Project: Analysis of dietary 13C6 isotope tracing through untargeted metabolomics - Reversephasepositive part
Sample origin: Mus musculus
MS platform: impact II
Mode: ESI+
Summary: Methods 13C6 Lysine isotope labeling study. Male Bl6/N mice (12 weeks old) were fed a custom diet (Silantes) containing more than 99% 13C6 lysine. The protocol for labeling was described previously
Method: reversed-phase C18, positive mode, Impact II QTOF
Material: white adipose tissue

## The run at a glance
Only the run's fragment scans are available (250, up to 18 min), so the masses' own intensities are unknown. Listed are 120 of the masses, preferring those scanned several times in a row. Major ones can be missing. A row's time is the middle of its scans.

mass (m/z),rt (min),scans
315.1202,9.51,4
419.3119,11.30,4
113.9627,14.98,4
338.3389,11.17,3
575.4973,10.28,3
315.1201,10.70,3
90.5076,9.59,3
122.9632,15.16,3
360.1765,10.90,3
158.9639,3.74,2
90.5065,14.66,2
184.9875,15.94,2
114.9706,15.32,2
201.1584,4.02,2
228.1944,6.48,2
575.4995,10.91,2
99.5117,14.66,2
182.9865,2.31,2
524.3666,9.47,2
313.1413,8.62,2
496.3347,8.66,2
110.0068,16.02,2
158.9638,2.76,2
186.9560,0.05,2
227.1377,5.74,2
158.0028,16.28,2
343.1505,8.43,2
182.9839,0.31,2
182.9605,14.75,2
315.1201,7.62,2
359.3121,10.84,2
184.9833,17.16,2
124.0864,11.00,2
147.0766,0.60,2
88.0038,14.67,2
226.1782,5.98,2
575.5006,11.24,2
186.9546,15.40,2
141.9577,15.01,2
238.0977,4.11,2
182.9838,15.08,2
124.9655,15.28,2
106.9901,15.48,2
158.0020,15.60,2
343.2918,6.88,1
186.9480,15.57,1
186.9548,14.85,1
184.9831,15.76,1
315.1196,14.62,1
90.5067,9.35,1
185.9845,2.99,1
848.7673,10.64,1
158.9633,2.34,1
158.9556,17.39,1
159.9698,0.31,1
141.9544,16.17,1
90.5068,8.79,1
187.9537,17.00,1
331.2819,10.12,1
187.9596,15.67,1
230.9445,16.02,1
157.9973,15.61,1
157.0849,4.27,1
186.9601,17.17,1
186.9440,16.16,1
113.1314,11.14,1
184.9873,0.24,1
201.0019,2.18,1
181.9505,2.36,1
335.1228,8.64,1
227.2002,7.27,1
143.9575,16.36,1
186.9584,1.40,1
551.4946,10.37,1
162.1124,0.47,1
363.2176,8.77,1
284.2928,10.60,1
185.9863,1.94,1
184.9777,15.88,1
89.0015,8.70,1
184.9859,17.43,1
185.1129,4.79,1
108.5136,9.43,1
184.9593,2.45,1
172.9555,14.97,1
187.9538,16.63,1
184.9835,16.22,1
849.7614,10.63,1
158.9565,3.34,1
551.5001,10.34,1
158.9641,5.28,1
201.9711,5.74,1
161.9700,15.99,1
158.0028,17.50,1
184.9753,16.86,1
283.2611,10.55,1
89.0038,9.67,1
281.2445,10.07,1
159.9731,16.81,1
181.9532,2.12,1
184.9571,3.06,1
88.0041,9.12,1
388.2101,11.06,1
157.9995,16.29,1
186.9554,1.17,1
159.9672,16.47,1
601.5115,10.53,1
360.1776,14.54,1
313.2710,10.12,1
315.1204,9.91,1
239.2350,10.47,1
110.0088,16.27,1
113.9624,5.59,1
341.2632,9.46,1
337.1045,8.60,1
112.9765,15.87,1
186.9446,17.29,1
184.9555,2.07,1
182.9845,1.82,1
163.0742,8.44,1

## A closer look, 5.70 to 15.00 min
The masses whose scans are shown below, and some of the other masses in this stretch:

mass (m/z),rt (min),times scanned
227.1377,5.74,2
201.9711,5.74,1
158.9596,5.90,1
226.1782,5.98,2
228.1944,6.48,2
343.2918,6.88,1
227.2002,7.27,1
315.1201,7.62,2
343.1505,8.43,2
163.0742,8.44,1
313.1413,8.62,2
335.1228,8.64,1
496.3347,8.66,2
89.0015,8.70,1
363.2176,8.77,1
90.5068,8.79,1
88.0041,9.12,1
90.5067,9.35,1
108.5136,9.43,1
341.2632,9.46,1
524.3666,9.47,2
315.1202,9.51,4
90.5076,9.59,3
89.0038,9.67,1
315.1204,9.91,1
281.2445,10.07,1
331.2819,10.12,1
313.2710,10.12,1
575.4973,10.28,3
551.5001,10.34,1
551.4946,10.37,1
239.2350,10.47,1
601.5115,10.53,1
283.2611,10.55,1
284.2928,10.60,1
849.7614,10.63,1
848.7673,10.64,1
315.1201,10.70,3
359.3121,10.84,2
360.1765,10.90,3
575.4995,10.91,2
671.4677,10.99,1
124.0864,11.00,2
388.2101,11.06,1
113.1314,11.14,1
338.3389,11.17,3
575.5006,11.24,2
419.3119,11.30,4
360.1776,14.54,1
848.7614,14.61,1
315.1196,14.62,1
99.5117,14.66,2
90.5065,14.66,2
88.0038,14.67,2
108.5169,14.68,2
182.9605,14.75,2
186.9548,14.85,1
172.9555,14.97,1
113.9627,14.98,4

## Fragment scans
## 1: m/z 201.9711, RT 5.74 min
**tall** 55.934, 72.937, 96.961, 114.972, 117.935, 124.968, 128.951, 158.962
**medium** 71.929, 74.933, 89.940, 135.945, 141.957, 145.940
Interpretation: Reads as inorganic or metal-containing ion. Confidence 0.65.

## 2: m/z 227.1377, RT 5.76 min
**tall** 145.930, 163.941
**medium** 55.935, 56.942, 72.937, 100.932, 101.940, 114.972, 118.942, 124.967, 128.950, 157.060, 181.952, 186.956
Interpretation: Ion C11H19N2O3+, likely [M+H]+ of C11H18N2O3; structure open. Some main peaks are unassigned, so the spectrum may be mixed.

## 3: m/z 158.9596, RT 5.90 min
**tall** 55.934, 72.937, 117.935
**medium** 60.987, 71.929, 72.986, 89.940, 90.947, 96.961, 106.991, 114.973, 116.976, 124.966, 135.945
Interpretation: Reads as inorganic or metal-containing ion. Confidence 0.80.

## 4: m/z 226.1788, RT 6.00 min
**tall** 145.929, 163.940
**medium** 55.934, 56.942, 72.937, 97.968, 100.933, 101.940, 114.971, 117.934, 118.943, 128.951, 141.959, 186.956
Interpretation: Reads as inorganic or metal-containing ion. Confidence 0.80.

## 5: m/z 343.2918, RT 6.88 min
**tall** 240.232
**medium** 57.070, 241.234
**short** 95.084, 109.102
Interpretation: Ion formula C19H39N2O3+; adduct and structure open. Confidence 1.00. Class: Carboxylic acids and derivatives.
Annotated peaks: 240.232 C15H30NO+; 57.070 C4H9+

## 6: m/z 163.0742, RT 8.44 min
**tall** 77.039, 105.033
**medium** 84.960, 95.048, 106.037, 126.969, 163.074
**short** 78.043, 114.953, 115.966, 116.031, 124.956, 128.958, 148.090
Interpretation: Ion formula C10H11O2+; adduct and structure open. Possibly formed in the source. Confidence 1.00.
Annotated peaks: 163.074 C10H11O2+ precursor; 105.033 C7H5O+; 95.048 C6H7O+; 77.039 C6H5+

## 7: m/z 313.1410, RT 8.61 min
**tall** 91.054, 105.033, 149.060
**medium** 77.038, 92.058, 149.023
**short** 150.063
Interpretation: Ion formula C19H21O4+; adduct and structure open. Confidence 1.00.
Annotated peaks: 149.060 C9H9O2+; 149.023 C8H5O3+; 105.033 C7H5O+; 91.054 C7H7+; 77.038 C6H5+

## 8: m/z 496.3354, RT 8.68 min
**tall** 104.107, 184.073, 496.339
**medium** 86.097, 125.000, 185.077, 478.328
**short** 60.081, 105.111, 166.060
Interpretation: Fragments are those of a lysophosphatidylcholine. Mass fits LPC 16:0, C24H50NO7P, as [M+H]+. The spectrum gives chain length, not branching or attachment site.
Annotated peaks: 496.339 C24H51NO7P+ precursor; 478.328 C24H49NO6P+; 184.073 C5H15NO4P+; 125.000 C2H6O4P+; 104.107 C5H14NO+; 86.097 C5H12N+; 60.081 C3H10N+

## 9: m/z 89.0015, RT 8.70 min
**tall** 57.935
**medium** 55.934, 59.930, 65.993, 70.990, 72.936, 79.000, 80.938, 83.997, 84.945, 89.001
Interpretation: Reads as inorganic or metal-containing ion. Confidence 0.80.

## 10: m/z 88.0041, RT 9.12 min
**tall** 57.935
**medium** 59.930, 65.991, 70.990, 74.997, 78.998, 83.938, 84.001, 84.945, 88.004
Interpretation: Reads as inorganic or metal-containing ion. Confidence 0.80.

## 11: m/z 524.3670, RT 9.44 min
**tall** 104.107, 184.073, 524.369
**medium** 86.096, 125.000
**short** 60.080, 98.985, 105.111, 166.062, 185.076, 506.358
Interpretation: LPC 18:0, C26H54NO7P, [M+H]+; lysophosphatidylcholine by its class-specific fragments.
Annotated peaks: 524.369 C26H55NO7P+ precursor; 184.073 C5H15NO4P+; 166.062 C5H13NO3P+; 125.000 C2H6O4P+; 104.107 C5H14NO+; 86.096 C5H12N+; 60.080 C3H10N+

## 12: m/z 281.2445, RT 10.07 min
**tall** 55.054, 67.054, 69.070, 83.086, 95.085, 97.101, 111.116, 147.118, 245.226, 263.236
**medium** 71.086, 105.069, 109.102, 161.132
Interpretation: Level 3: related to the [M+H-H2O]+ ion of 16-hydroxypalmitic acid, O=C(O)CCCCCCCCCCCCCCCO, with +C2H2 (+26.0157 Da). Ion formula C18H33O2+. Reads as C2H2 more (two carbons and a double bond). Treat the relationship as a lead only.
Annotated peaks: 263.236 C18H31O+; 245.226 C18H29+; 111.116 C8H15+; 109.102 C8H13+; 105.069 C8H9+; 97.101 C7H13+; 95.085 C7H11+; 83.086 C6H11+; 71.086 C5H11+; 69.070 C5H9+; 67.054 C5H7+; 55.054 C4H7+

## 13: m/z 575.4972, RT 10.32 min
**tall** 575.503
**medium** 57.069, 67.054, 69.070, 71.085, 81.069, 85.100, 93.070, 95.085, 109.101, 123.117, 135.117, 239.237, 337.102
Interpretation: Ion C37H67O4+, likely [M+H-H2O]+ of C37H68O5; structure open. Confidence 0.92. Class: Glycerolipids.
Annotated peaks: 575.503 C37H67O4+ precursor; 239.237 C16H31O+; 135.117 C10H15+; 123.117 C9H15+; 109.101 C8H13+; 95.085 C7H11+; 93.070 C7H9+; 85.100 C6H13+; 81.069 C6H9+; 71.085 C5H11+; 69.070 C5H9+; 67.054 C5H7+; 57.069 C4H9+

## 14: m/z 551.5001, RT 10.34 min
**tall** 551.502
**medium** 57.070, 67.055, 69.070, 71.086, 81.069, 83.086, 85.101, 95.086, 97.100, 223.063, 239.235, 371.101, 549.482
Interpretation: Tentative composition C35H67O4+.
Annotated peaks: 551.502 C35H67O4+ precursor; 239.235 C16H31O+; 97.100 C7H13+; 95.086 C7H11+; 85.101 C6H13+; 83.086 C6H11+; 81.069 C6H9+; 71.086 C5H11+; 69.070 C5H9+; 67.055 C5H7+; 57.070 C4H9+

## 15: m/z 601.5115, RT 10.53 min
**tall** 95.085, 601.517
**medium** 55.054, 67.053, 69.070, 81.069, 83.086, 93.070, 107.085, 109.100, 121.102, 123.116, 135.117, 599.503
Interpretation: Ion C39H69O4+, likely [M+H-H2O]+ of C39H70O5; structure open. Confidence 0.88. Class: Glycerolipids.
Annotated peaks: 601.517 C39H69O4+ precursor; 135.117 C10H15+; 123.116 C9H15+; 109.100 C8H13+; 107.085 C8H11+; 95.085 C7H11+; 93.070 C7H9+; 83.086 C6H11+; 81.069 C6H9+; 69.070 C5H9+; 67.053 C5H7+; 55.054 C4H7+

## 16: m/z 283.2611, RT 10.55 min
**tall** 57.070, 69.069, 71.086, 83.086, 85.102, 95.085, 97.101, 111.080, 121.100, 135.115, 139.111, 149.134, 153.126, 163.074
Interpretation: Ion formula C18H35O2+; adduct and structure open. Confidence 1.00.
Annotated peaks: 139.111 C9H15O+; 121.100 C9H13+; 111.080 C7H11O+; 97.101 C7H13+; 95.085 C7H11+; 83.086 C6H11+; 71.086 C5H11+; 69.069 C5H9+; 57.070 C4H9+

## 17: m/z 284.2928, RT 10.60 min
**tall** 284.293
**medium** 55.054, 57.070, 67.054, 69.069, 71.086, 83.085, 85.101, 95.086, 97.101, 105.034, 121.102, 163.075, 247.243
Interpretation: Ion formula C18H38NO+; adduct and structure open. Confidence 1.00.
Annotated peaks: 284.293 C18H38NO+ precursor; 121.102 C9H13+; 97.101 C7H13+; 95.086 C7H11+; 85.101 C6H13+; 83.085 C6H11+; 71.086 C5H11+; 69.069 C5H9+; 67.054 C5H7+; 57.070 C4H9+; 55.054 C4H7+

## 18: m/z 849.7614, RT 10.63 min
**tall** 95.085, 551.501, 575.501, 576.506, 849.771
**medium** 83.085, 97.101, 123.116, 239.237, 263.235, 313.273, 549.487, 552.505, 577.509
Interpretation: Tentative composition C53H102NO6+.

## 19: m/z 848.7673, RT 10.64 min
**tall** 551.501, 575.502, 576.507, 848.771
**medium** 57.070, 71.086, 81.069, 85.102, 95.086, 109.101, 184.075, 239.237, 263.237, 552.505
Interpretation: Lipid: TG 50:2 (C53H98O6, [M+NH4]+).
Annotated peaks: 848.771 C53H102NO6+ precursor; 575.502 C37H67O4+; 551.501 C35H67O4+; 263.237 C18H31O+; 239.237 C16H31O+; 109.101 C8H13+; 95.086 C7H11+; 85.102 C6H13+; 81.069 C6H9+; 71.086 C5H11+; 57.070 C4H9+

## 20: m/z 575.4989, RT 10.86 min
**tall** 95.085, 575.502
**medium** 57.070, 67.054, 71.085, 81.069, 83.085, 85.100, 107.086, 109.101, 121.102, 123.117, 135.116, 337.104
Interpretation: Ion C37H67O4+, likely [M+H-H2O]+ of C37H68O5; structure open. Confidence 0.94.
Annotated peaks: 575.502 C37H67O4+ precursor; 135.116 C10H15+; 123.117 C9H15+; 121.102 C9H13+; 109.101 C8H13+; 107.086 C8H11+; 95.085 C7H11+; 85.100 C6H13+; 83.085 C6H11+; 81.069 C6H9+; 71.085 C5H11+; 67.054 C5H7+; 57.070 C4H9+

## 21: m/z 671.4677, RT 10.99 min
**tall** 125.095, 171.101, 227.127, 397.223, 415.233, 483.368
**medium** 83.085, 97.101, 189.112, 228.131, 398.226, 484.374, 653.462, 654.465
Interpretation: Tentative composition C37H67O10+.
Annotated peaks: 653.462 C37H65O9+; 483.368 C28H51O6+; 415.233 C21H35O8+; 397.223 C21H33O7+; 227.127 C12H19O4+; 189.112 C9H17O4+; 171.101 C9H15O3+; 125.095 C8H13O+; 97.101 C7H13+; 83.085 C6H11+

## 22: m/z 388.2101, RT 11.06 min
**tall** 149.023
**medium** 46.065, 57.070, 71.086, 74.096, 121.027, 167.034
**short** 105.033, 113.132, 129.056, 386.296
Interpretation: Tentative composition C22H30NO5+. Confidence 0.73.
Annotated peaks: 167.034 C8H7O4+; 149.023 C8H5O3+; 121.027 C7H5O2+; 113.132 C8H17+; 105.033 C7H5O+; 74.096 C4H12N+; 71.086 C5H11+; 57.070 C4H9+; 46.065 C2H8N+

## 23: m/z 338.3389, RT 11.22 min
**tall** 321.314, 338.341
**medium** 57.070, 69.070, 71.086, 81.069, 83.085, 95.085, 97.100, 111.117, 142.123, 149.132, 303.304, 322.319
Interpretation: Ion C22H44NO+, likely [M+H]+ of C22H43NO; structure open. Confidence 0.97. Class: Fatty Acyls.
Annotated peaks: 338.341 C22H44NO+ precursor; 321.314 C22H41O+; 303.304 C22H39+; 149.132 C11H17+; 142.123 C8H16NO+; 111.117 C8H15+; 97.100 C7H13+; 95.085 C7H11+; 83.085 C6H11+; 81.069 C6H9+; 71.086 C5H11+; 69.070 C5H9+; 57.070 C4H9+

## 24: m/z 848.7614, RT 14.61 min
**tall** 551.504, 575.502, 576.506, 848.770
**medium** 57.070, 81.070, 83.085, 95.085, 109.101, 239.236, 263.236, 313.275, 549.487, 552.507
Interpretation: Lipid: TG 50:2 (C53H98O6, [M+NH4]+).
Annotated peaks: 848.770 C53H102NO6+ precursor; 575.502 C37H67O4+; 551.504 C35H67O4+; 549.487 C35H65O4+; 263.236 C18H31O+; 239.236 C16H31O+; 109.101 C8H13+; 95.085 C7H11+; 83.085 C6H11+; 81.070 C6H9+; 57.070 C4H9+

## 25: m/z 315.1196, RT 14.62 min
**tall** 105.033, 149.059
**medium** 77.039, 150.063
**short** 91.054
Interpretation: [M+H]+ of C18H18O5; probably Diethylene glycol dibenzoate, O=C(OCCOCCOC(=O)c1ccccc1)c1ccccc1 or a near isomer. Confidence 0.88.
Annotated peaks: 149.059 C9H9O2+; 105.033 C7H5O+; 91.054 C7H7+; 77.039 C6H5+
Candidates for C18H18O5 [M+H]+, with the chance of each: Diethylene glycol dibenzoate, O=C(OCCOCCOC(=O)c1ccccc1)c1ccccc1 (0.42); none of these (0.58)

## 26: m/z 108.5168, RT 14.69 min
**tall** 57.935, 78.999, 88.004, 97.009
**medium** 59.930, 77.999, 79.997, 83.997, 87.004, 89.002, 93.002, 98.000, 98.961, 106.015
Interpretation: Reads as inorganic or metal-containing ion. This scan alone may not settle the call. Confidence 0.65.

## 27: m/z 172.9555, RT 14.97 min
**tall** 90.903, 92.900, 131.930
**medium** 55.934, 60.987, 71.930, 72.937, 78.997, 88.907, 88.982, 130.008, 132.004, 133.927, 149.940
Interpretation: Reads as inorganic or metal-containing ion. Confidence 0.80.

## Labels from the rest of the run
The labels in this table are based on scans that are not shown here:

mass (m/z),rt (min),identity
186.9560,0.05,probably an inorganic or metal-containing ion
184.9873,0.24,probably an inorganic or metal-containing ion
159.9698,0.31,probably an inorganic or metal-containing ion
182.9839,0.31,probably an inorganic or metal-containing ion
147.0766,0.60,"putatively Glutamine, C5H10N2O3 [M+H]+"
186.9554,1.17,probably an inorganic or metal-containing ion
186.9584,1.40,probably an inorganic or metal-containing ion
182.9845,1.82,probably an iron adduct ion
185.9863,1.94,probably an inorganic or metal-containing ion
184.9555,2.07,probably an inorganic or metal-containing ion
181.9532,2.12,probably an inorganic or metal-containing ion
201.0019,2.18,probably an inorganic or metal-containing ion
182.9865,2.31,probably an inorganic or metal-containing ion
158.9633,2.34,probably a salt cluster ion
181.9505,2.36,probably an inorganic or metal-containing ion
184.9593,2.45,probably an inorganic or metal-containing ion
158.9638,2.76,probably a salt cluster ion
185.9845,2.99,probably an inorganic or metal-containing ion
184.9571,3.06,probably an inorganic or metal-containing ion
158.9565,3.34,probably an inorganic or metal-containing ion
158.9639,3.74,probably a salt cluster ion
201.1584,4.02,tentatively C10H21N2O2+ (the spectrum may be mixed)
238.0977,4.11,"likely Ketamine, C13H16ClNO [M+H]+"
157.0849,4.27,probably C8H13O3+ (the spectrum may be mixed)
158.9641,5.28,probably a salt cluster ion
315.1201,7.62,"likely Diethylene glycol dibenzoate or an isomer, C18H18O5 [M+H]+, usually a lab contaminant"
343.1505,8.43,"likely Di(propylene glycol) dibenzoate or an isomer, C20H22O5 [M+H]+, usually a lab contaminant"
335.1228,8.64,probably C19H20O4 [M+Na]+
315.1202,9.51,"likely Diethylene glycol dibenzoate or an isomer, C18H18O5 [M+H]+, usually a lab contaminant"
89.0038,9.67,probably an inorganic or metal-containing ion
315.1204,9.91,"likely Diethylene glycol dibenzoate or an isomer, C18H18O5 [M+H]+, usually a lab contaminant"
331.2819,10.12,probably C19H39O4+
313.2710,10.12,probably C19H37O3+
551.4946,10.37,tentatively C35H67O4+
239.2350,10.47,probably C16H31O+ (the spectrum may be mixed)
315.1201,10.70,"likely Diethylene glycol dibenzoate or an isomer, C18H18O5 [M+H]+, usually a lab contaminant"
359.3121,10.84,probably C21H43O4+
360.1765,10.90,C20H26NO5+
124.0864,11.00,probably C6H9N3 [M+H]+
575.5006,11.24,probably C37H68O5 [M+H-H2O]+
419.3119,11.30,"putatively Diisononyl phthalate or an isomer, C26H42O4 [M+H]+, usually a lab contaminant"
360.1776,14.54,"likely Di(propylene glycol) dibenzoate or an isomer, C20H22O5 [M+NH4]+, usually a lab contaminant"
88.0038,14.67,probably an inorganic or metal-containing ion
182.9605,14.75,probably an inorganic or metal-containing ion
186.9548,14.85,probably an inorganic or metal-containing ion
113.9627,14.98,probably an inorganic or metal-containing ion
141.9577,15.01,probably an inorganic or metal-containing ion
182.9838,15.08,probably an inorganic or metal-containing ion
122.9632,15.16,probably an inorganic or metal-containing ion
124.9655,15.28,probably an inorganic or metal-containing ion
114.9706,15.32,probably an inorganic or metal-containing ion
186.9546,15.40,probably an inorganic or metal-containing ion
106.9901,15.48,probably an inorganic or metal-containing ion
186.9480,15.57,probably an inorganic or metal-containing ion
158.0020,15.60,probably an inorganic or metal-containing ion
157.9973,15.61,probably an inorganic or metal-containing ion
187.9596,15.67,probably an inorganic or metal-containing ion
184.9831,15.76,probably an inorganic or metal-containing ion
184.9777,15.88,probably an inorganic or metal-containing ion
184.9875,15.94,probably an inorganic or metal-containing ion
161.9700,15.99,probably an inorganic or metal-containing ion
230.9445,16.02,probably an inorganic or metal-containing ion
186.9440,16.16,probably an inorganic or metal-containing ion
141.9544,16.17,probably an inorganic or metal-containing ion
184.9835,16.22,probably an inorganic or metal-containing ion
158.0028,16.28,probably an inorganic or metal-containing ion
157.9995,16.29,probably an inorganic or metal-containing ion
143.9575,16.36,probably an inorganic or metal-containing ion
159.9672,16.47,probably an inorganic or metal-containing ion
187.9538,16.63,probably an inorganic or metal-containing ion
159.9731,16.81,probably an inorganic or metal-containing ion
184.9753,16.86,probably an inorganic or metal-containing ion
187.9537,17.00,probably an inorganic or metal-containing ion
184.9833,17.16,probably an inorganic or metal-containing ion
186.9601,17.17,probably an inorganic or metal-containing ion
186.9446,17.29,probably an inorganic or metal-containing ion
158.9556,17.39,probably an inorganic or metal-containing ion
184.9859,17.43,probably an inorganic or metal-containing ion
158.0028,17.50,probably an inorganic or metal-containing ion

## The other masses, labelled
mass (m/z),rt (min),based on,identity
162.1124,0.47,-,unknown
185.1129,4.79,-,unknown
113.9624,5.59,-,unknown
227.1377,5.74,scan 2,probably C11H18N2O3 [M+H]+ (the spectrum may be mixed)
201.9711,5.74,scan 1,probably an inorganic or metal-containing ion
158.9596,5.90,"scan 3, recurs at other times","probably an inorganic or metal-containing ion (perhaps background, or a peak's tail)"
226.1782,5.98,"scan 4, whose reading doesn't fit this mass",unknown
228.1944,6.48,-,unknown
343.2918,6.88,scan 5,C19H39N2O3+
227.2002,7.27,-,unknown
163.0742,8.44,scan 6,C10H11O2+
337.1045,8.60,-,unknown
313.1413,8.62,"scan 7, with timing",probably [M+H]+ of the molecule that gives 335.1228 (C19H20O4)
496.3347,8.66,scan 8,"LPC 16:0, C24H50NO7P [M+H]+"
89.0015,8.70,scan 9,probably an inorganic or metal-containing ion
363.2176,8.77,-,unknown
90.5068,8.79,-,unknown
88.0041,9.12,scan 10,probably an inorganic or metal-containing ion
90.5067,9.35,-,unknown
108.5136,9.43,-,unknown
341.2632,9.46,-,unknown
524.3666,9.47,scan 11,"LPC 18:0, C26H54NO7P [M+H]+"
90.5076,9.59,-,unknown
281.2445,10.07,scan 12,C18H33O2+
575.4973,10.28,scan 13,probably C37H68O5 [M+H-H2O]+
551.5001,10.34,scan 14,tentatively C35H67O4+
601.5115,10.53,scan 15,probably C39H70O5 [M+H-H2O]+
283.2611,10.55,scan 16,C18H35O2+
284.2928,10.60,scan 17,C18H38NO+
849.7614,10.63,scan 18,perhaps an isotope peak of C53H102NO6+
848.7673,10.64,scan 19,"TG 50:2, C53H98O6 [M+NH4]+"
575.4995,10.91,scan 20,probably C37H68O5 [M+H-H2O]+
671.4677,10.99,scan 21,tentatively C37H67O10+
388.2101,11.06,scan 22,tentatively C22H30NO5+
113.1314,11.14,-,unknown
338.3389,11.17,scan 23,probably C22H43NO [M+H]+
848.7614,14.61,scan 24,"TG 50:2, C53H98O6 [M+NH4]+"
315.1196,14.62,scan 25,"likely Diethylene glycol dibenzoate or an isomer, C18H18O5 [M+H]+, usually a lab contaminant"
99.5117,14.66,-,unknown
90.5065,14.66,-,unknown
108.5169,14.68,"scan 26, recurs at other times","probably an inorganic or metal-containing ion (perhaps background, or a peak's tail)"
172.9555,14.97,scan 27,probably an inorganic or metal-containing ion
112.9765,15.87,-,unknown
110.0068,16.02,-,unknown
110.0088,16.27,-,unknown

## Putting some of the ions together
- At 8.64 min, 2 masses probably come from one molecule, C19H20O4: 335.1228 [M+Na]+ and 313.1413 [M+H]+.